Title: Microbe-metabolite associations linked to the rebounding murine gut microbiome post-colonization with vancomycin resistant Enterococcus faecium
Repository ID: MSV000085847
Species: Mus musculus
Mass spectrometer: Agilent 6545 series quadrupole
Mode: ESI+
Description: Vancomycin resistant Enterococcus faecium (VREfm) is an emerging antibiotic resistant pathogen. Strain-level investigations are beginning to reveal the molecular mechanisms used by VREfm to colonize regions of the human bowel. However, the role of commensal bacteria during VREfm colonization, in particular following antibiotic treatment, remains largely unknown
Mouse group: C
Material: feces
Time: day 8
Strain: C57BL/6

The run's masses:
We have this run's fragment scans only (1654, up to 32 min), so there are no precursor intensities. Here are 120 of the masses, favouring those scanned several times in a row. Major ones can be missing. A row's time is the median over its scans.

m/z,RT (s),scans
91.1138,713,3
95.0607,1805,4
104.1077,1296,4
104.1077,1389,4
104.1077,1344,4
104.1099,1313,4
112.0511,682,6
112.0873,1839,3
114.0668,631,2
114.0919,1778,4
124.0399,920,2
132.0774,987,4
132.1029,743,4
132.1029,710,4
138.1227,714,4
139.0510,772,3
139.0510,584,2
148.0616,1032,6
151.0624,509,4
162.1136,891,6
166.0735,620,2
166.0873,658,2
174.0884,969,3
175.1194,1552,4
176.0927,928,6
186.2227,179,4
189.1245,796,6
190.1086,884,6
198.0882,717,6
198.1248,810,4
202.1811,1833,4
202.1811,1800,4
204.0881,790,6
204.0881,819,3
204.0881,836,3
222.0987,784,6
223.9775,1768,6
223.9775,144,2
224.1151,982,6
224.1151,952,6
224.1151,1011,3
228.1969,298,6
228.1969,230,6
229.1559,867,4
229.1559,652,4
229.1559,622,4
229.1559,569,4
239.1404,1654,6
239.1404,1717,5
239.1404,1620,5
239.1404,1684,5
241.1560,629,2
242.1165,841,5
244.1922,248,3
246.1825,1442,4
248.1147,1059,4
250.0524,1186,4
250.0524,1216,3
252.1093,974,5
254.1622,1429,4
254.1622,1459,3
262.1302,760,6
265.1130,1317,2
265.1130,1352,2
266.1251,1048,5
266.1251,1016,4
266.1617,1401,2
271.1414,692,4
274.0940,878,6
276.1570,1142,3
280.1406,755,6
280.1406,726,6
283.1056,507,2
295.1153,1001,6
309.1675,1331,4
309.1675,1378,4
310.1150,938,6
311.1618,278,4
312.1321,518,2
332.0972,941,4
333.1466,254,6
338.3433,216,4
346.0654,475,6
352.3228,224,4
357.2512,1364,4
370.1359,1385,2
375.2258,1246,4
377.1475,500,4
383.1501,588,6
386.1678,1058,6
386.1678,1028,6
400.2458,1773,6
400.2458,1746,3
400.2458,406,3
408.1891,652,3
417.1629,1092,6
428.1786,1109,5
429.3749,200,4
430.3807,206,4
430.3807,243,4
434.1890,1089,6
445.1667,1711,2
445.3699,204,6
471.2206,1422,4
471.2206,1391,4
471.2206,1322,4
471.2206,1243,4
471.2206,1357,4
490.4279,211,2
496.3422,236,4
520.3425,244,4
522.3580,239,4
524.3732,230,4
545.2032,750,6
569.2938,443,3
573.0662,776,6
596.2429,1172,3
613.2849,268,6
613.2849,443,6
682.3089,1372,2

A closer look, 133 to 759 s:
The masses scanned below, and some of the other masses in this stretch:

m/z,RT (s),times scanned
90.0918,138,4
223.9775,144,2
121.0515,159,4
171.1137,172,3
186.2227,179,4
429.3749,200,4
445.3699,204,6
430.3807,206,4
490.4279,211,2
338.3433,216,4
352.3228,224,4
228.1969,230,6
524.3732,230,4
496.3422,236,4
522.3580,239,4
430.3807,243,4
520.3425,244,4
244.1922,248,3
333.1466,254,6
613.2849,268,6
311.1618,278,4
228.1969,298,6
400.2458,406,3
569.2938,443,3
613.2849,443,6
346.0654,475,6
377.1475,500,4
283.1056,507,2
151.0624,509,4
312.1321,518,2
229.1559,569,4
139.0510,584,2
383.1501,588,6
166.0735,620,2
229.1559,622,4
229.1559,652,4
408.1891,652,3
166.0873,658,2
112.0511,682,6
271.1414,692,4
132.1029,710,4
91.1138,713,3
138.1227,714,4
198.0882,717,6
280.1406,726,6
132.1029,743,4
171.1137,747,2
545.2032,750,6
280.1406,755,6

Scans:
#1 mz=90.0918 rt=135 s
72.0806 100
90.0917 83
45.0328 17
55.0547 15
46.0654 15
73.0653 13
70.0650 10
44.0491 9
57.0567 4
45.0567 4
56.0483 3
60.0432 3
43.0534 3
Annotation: The ion is C4H12NO+. Confidence 1.00. Class: Organonitrogen compounds.
Peaks:
  90.0917 C4H12NO+ (precursor)
  73.0653 C4H9O+ (loss of NH3)
  72.0806 C4H10N+ (loss of H2O)
  55.0547 C4H7+ (loss of H2O + NH3)
  46.0654 C2H8N+ (loss of C2H4O)
  45.0328 C2H5O+ (loss of C2H7N)
  44.0491 C2H6N+ (loss of C2H6O)

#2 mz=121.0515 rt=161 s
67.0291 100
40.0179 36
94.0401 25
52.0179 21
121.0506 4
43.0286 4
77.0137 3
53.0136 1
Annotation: Neutral formula C5H4N4 ([M+H]+); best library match Purine, SMILES c1ncc2nc[nH]c2n1. (Imidazopyrimidines).
Peaks:
  121.0506 C5H5N4+ (precursor)
  94.0401 C4H4N3+ (loss of HCN)
  67.0291 C3H3N2+ (loss of C2H2N2)
  52.0179 C3H2N+ (loss of C2H3N3)
  40.0179 C2H2N+ (loss of C3H3N3)

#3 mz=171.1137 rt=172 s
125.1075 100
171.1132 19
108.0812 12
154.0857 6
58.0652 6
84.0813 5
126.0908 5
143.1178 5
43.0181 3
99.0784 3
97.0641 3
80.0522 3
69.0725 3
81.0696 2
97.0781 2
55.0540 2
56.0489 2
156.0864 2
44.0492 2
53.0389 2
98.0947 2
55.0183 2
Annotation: Ion C8H15N2O2+, likely [M+H]+ of C8H14N2O2; structure open. Confidence 0.87. Class: Carboxylic acids and derivatives.
Peaks:
  171.1132 C8H15N2O2+ (precursor)
  154.0857 C8H12NO2+ (loss of NH3)
  143.1178 C7H15N2O+ (loss of CO)
  126.0908 C7H12NO+ (loss of CH3NO)
  125.1075 C7H13N2+ (loss of CH2O2)
  108.0812 C7H10N+ (loss of CH5NO2)
  84.0813 C5H10N+ (loss of C3H5NO2)
  58.0652 C3H8N+

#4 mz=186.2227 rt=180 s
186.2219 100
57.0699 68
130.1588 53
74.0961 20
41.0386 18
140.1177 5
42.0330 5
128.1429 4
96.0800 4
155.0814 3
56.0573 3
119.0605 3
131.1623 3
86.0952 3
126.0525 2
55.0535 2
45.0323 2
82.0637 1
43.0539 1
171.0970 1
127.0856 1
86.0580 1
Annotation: The ion is C12H28N+. Confidence 1.00. Class: Organonitrogen compounds.
Peaks:
  186.2219 C12H28N+ (precursor)
  130.1588 C8H20N+ (loss of C4H8)
  128.1429 C8H18N+ (loss of C4H10)
  74.0961 C4H12N+
  57.0699 C4H9+
  41.0386 C3H5+

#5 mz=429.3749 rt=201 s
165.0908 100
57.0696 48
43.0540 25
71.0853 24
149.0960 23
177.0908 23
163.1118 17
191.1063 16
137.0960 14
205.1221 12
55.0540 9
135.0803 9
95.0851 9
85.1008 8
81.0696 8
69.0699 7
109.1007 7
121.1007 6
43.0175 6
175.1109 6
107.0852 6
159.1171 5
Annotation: The ion is C29H49O2+. Confidence 0.98. Class: Prenol lipids.
Structure candidates for C29H48O2 [M+H]+, most likely first:
  0.26 Cc1c(C)c2c(c(C)c1O)CCC(C)(C=CCC(C)CCCC(C)CCCC(C)C)O2
  0.74 something else
Peaks:
  205.1221 C13H17O2+
  191.1063 C12H15O2+
  177.0908 C11H13O2+
  175.1109 C12H15O+
  165.0908 C10H13O2+
  163.1118 C11H15O+
  159.1171 C12H15+
  149.0960 C10H13O+
  137.0960 C9H13O+
  135.0803 C9H11O+
  121.1007 C9H13+
  109.1007 C8H13+
  107.0852 C8H11+
  95.0851 C7H11+
  85.1008 C6H13+
  81.0696 C6H9+
  71.0853 C5H11+
  69.0699 C5H9+
  57.0696 C4H9+
  55.0540 C4H7+
  43.0540 C3H7+
  43.0175 C2H3O+

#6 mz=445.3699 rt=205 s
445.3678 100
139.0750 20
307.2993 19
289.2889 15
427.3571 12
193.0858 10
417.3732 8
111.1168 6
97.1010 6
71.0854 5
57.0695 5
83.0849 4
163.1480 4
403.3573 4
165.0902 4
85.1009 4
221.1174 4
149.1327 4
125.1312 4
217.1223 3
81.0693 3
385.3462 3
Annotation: The ion is C29H49O3+. Confidence 0.98.
Peaks:
  445.3678 C29H49O3+ (precursor)
  427.3571 C29H47O2+ (loss of H2O)
  417.3732 C28H49O2+ (loss of CO)
  403.3573 C27H47O2+ (loss of C2H2O)
  385.3462 C27H45O+ (loss of C2H4O2)
  307.2993 C21H39O+
  289.2889 C21H37+
  221.1174 C13H17O3+
  217.1223 C14H17O2+
  193.0858 C11H13O3+
  165.0902 C10H13O2+
  163.1480 C12H19+
  149.1327 C11H17+
  139.0750 C8H11O2+
  111.1168 C8H15+
  97.1010 C7H13+
  85.1009 C6H13+
  83.0849 C6H11+
  81.0693 C6H9+
  71.0854 C5H11+
  57.0695 C4H9+

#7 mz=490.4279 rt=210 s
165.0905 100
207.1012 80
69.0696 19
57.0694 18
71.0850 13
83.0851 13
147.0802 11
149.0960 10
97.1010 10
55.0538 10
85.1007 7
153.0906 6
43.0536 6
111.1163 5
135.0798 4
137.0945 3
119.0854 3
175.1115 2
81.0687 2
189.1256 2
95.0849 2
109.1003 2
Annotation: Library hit: alpha-TOCHOPHERYL ACETATE; C31H52O3; [M+NH4]+; CC(=O)Oc1c(C)c(C)c2c(c1C)CCC(C)(CCCC(C)CCCC(C)CCCC(C)C)O2. Chain, branch and double-bond positions are not determined. Class: Lipids and lipid-like molecules / Prenol lipids.
Peaks:
  207.1012 C12H15O3+
  175.1115 C12H15O+
  165.0905 C10H13O2+
  153.0906 C9H13O2+
  149.0960 C10H13O+
  147.0802 C10H11O+
  135.0798 C9H11O+
  119.0854 C9H11+
  111.1163 C8H15+
  97.1010 C7H13+
  85.1007 C6H13+
  83.0851 C6H11+
  71.0850 C5H11+
  69.0696 C5H9+
  57.0694 C4H9+
  55.0538 C4H7+

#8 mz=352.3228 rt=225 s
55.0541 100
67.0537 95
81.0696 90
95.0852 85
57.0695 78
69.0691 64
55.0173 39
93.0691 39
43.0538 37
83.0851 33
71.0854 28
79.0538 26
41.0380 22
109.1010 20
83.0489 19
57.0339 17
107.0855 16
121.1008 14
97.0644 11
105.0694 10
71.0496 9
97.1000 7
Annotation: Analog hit: N-(2-methylpropyl)octadeca-2,4,12-trienamide | CCCCCC=CCCCCCCC=CC=CC(O)=NCC(C)C | [M+NH4]+ | delta +0.9840 | +O -HN. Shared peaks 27, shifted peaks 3. That gives C22H38O2 ([M+NH4]+). Reads as NH replaced by O (such as amide to acid). The formula is firmer than the structure.
Peaks:
  121.1008 C9H13+
  109.1010 C8H13+
  107.0855 C8H11+
  105.0694 C8H9+
  97.0644 C6H9O+
  95.0852 C7H11+
  93.0691 C7H9+
  83.0851 C6H11+
  83.0489 C5H7O+
  81.0696 C6H9+
  79.0538 C6H7+
  71.0854 C5H11+
  71.0496 C4H7O+
  69.0691 C5H9+
  67.0537 C5H7+
  57.0695 C4H9+
  57.0339 C3H5O+
  55.0541 C4H7+
  55.0173 C3H3O+

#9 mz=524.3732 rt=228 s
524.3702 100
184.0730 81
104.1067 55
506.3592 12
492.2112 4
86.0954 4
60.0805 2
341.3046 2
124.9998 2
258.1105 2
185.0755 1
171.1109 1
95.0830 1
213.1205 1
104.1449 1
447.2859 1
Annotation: [M+H]+ of LPC 18:0, C26H54NO7P (rule-based lipid annotation).
Peaks:
  524.3702 C26H55NO7P+ (precursor)
  506.3592 C26H53NO6P+ (loss of H2O)
  184.0730 C5H15NO4P+
  104.1067 C5H14NO+
  86.0954 C5H12N+

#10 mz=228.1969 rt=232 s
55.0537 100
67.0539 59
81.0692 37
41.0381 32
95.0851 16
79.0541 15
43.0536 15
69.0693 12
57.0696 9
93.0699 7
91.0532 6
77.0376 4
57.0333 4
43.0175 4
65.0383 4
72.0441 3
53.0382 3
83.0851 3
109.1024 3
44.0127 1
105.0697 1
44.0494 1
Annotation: The ion is C13H26NO2+. Confidence 0.99.
Peaks:
  95.0851 C7H11+
  93.0699 C7H9+
  91.0532 C7H7+
  81.0692 C6H9+
  79.0541 C6H7+
  77.0376 C6H5+
  69.0693 C5H9+
  67.0539 C5H7+
  57.0696 C4H9+
  57.0333 C3H5O+
  55.0537 C4H7+
  43.0536 C3H7+
  41.0381 C3H5+

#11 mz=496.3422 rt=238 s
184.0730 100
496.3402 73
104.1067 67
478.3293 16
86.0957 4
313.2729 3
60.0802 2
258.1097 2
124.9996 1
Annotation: LPC 16:0, C24H50NO7P, [M+H]+; lysophosphatidylcholine by its class-specific fragments.
Peaks:
  496.3402 C24H51NO7P+ (precursor)
  478.3293 C24H49NO6P+ (loss of H2O)
  184.0730 C5H15NO4P+
  104.1067 C5H14NO+
  86.0957 C5H12N+

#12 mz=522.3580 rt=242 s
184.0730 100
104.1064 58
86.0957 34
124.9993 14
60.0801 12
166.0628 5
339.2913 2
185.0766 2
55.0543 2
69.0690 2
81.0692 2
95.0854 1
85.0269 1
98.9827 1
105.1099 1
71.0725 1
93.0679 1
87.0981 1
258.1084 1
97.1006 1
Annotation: [M+H]+ of LPC 18:1, C26H52NO7P (rule-based lipid annotation). The chain is known only by its carbons and double bonds.
Peaks:
  184.0730 C5H15NO4P+
  166.0628 C5H13NO3P+
  124.9993 C2H6O4P+
  104.1064 C5H14NO+
  86.0957 C5H12N+
  60.0801 C3H10N+

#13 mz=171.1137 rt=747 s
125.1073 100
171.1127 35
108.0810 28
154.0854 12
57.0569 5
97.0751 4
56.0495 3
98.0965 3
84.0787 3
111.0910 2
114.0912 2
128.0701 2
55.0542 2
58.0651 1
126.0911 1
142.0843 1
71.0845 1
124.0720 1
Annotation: Ion C8H15N2O2+, likely [M+H]+ of C8H14N2O2; structure open. Confidence 0.90. Class: Carboxylic acids and derivatives.
Peaks:
  171.1127 C8H15N2O2+ (precursor)
  154.0854 C8H12NO2+ (loss of NH3)
  125.1073 C7H13N2+ (loss of CH2O2)
  108.0810 C7H10N+ (loss of CH5NO2)

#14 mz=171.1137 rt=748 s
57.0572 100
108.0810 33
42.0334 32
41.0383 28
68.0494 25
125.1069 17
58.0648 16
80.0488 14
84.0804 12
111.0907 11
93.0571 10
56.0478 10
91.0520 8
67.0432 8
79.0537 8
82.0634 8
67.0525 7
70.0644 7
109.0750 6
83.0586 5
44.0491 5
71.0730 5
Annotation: Ion C8H15N2O2+, likely [M+H]+ of C8H14N2O2; structure open. Confidence 0.96.
Peaks:
  125.1069 C7H13N2+ (loss of CH2O2)
  111.0907 C6H11N2+ (loss of C2H4O2)
  109.0750 C6H9N2+ (loss of C2H6O2)
  108.0810 C7H10N+ (loss of CH5NO2)
  93.0571 C6H7N+•
  84.0804 C5H10N+ (loss of C3H5NO2)
  80.0488 C5H6N+ (loss of C3H9NO2)
  79.0537 C6H7+ (loss of C2H8N2O2)
  70.0644 C4H8N+
  68.0494 C4H6N+
  58.0648 C3H8N+
  44.0491 C2H6N+
  42.0334 C2H4N+
  41.0383 C3H5+

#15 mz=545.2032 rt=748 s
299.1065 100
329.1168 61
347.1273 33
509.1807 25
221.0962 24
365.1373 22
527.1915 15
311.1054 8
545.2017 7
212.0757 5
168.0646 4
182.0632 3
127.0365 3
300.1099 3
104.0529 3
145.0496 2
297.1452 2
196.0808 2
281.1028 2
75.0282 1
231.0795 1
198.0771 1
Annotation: Ion C22H26FN10O6+; neutral C22H25FN10O6, RDBE 15; structure open.
Peaks:
  545.2017 C22H26FN10O6+ (precursor)
  527.1915 C22H24FN10O5+ (loss of H2O)
  509.1807 C22H22FN10O4+ (loss of 2 H2O)
  365.1373 C16H14FN10+
  311.1054 C15H12FN6O+

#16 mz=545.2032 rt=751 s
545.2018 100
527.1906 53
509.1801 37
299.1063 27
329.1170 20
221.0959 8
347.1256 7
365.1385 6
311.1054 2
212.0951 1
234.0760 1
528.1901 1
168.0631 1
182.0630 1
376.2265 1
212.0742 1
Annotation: Formula candidates: C27H30N4NaO7+ 0.44. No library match.

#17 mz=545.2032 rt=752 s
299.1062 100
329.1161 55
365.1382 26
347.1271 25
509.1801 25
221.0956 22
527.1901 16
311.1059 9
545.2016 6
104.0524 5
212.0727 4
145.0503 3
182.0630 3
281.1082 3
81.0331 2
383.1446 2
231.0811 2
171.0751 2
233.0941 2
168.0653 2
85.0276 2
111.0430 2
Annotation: C23H27F2N10O2S+ fits the precursor's mass; [M+H]+ of C23H26F2N10O2S. Structure not assigned.
Peaks:
  545.2016 C23H27F2N10O2S+ (precursor)
  527.1901 C23H25F2N10OS+ (loss of H2O)
  509.1801 C23H23F2N10S+ (loss of 2 H2O)
  104.0524 C4H10NS+

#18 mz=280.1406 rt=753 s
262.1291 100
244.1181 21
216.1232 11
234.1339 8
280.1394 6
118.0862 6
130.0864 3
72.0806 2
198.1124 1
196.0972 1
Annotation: Ion C11H22NO7+, likely [M+H]+ of C11H21NO7; structure open. Confidence 0.99. Class: Carboxylic acids and derivatives.
Structure candidates for C11H21NO7 [M+H]+, most likely first:
  0.10 CC(C)C(NCC(=O)C(O)C(O)C(O)CO)C(=O)O
  0.08 N-(1-Deoxy-1-fructosyl)valine, CC(C)C(NCC1(O)OC(CO)C(O)C1O)C(=O)O
  0.08 N-(1-deoxy-fructopyranos-1-yl)-valine betaine, CC(C)C(NCC1(O)OCC(O)C(O)C1O)C(=O)O
  0.74 something else
Peaks:
  280.1394 C11H22NO7+ (precursor)
  262.1291 C11H20NO6+ (loss of H2O)
  244.1181 C11H18NO5+ (loss of 2 H2O)
  234.1339 C10H20NO5+ (loss of CH2O2)
  216.1232 C10H18NO4+ (loss of CH2O2 + H2O)
  118.0862 C5H12NO2+

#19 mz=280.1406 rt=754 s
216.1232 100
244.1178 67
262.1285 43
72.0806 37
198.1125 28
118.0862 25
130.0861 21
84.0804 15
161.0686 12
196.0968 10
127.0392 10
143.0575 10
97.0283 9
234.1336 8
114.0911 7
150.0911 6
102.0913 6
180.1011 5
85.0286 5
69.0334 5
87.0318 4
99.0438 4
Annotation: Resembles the [M+H]+ spectrum of a known compound (CC(C)(C)C(N)C(=O)OCC(=O)C(O)C(O)C(O)CO, m/z 294.1547); the precursor differs by -CH2. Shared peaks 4, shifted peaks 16. So [M+H]+ of C11H21NO7. Reads as one CH2 fewer (demethylated form or lower homolog). The formula is firmer than the structure.
Peaks:
  262.1285 C11H20NO6+ (loss of H2O)
  244.1178 C11H18NO5+ (loss of 2 H2O)
  234.1336 C10H20NO5+ (loss of CH2O2)
  216.1232 C10H18NO4+ (loss of CH2O2 + H2O)
  198.1125 C10H16NO3+
  196.0968 C10H14NO3+
  150.0911 C9H12NO+
  130.0861 C6H12NO2+
  118.0862 C5H12NO2+
  114.0911 C6H12NO+
  102.0913 C5H12NO+
  97.0283 C5H5O2+
  85.0286 C4H5O2+
  84.0804 C5H10N+
  72.0806 C4H10N+

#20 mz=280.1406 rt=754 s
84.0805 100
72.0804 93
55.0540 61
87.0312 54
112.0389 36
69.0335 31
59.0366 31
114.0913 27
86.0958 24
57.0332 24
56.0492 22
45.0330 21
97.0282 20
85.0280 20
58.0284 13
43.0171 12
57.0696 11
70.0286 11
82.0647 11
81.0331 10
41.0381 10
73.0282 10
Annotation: Ion C11H22NO7+, likely [M+H]+ of C11H21NO7; structure open. Confidence 0.95.
Structure candidates for C11H21NO7 [M+H]+, most likely first:
  0.10 CC(C)C(NCC(=O)C(O)C(O)C(O)CO)C(=O)O
  0.09 N-(1-deoxy-fructopyranos-1-yl)-valine betaine, CC(C)C(NCC1(O)OCC(O)C(O)C1O)C(=O)O
  0.07 N-(1-Deoxy-1-fructosyl)valine, CC(C)C(NCC1(O)OC(CO)C(O)C1O)C(=O)O
  0.74 something else
Peaks:
  114.0913 C6H12NO+
  112.0389 C5H6NO2+
  97.0282 C5H5O2+
  86.0958 C5H12N+
  85.0280 C4H5O2+
  84.0805 C5H10N+
  82.0647 C5H8N+
  81.0331 C5H5O+
  73.0282 C3H5O2+
  72.0804 C4H10N+
  70.0286 C3H4NO+
  69.0335 C4H5O+
  58.0284 C2H4NO+
  57.0696 C4H9+
  57.0332 C3H5O+
  56.0492 C3H6N+
  55.0540 C4H7+
  45.0330 C2H5O+
  43.0171 C2H3O+
  41.0381 C3H5+

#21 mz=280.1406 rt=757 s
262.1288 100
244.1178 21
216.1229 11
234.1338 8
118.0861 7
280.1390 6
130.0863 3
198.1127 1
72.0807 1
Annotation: Ion C11H22NO7+, likely [M+H]+ of C11H21NO7; structure open. Confidence 0.99. Class: Carboxylic acids and derivatives.
Structure candidates for C11H21NO7 [M+H]+, most likely first:
  0.10 CC(C)C(NCC(=O)C(O)C(O)C(O)CO)C(=O)O
  0.08 N-(1-Deoxy-1-fructosyl)valine, CC(C)C(NCC1(O)OC(CO)C(O)C1O)C(=O)O
  0.08 N-(1-deoxy-fructopyranos-1-yl)-valine betaine, CC(C)C(NCC1(O)OCC(O)C(O)C1O)C(=O)O
  0.74 something else
Peaks:
  280.1390 C11H22NO7+ (precursor)
  262.1288 C11H20NO6+ (loss of H2O)
  244.1178 C11H18NO5+ (loss of 2 H2O)
  234.1338 C10H20NO5+ (loss of CH2O2)
  216.1229 C10H18NO4+ (loss of CH2O2 + H2O)
  118.0861 C5H12NO2+

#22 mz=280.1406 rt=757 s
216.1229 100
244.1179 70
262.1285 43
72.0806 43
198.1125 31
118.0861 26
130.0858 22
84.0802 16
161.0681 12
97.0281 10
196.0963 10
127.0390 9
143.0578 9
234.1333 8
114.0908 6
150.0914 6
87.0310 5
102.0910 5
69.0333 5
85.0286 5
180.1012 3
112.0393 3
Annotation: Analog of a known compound (CC(C)(C)C(N)C(=O)OCC(=O)C(O)C(O)C(O)CO); mass difference -14.0157, -CH2. 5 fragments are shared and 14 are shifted. So [M+H]+ of C11H21NO7. Likely change: one CH2 fewer (demethylated form or lower homolog). The scaffold is a hypothesis.
Peaks:
  262.1285 C11H20NO6+ (loss of H2O)
  244.1179 C11H18NO5+ (loss of 2 H2O)
  234.1333 C10H20NO5+ (loss of CH2O2)
  216.1229 C10H18NO4+ (loss of CH2O2 + H2O)
  198.1125 C10H16NO3+
  196.0963 C10H14NO3+
  150.0914 C9H12NO+
  130.0858 C6H12NO2+
  118.0861 C5H12NO2+
  114.0908 C6H12NO+
  102.0910 C5H12NO+
  97.0281 C5H5O2+
  85.0286 C4H5O2+
  84.0802 C5H10N+
  72.0806 C4H10N+

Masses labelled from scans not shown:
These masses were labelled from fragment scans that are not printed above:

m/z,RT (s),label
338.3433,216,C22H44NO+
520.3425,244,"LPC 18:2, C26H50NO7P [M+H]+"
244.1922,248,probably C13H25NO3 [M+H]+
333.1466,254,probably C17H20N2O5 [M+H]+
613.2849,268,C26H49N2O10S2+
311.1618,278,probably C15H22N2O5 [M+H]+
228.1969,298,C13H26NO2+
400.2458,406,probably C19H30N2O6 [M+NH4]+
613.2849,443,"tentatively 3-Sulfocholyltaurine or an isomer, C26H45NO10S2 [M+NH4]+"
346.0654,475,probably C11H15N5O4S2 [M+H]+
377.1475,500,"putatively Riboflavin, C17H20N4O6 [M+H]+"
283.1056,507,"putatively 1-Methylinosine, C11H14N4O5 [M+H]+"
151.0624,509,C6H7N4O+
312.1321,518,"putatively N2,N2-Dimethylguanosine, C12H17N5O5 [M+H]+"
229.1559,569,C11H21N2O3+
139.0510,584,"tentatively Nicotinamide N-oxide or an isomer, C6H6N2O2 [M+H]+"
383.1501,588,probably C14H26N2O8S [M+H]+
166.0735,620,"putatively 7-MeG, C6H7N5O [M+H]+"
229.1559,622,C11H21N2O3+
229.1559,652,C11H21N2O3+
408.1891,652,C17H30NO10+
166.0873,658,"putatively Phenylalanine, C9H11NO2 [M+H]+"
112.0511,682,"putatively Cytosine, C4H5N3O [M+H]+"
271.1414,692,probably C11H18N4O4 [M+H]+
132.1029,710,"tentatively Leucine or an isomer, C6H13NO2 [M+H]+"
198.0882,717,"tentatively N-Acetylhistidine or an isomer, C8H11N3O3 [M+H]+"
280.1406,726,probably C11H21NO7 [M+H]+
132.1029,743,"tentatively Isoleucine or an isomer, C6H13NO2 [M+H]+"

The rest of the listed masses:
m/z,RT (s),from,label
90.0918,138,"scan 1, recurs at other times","C4H12NO+ (perhaps background, or a peak's tail)"
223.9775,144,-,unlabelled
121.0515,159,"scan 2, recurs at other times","putatively Purine, C5H4N4 [M+H]+ (perhaps background, or a peak's tail)"
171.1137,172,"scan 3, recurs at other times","probably C8H14N2O2 [M+H]+ (perhaps background, or a peak's tail)"
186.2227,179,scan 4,C12H28N+
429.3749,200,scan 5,C29H49O2+
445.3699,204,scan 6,C29H49O3+
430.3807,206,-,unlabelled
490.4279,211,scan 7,"putatively alpha-TOCHOPHERYL ACETATE or an isomer, C31H52O3 [M+NH4]+"
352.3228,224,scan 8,probably C22H38O2 [M+NH4]+
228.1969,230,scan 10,C13H26NO2+
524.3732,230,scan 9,"LPC 18:0, C26H54NO7P [M+H]+"
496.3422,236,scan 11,"LPC 16:0, C24H50NO7P [M+H]+"
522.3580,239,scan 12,"LPC 18:1, C26H52NO7P [M+H]+"
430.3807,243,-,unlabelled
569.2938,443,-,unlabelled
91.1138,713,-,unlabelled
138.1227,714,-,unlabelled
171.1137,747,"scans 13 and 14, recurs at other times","probably C8H14N2O2 [M+H]+ (perhaps background, or a peak's tail)"
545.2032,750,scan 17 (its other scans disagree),probably C23H26F2N10O2S [M+H]+
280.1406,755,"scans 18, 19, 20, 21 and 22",probably C11H21NO7 [M+H]+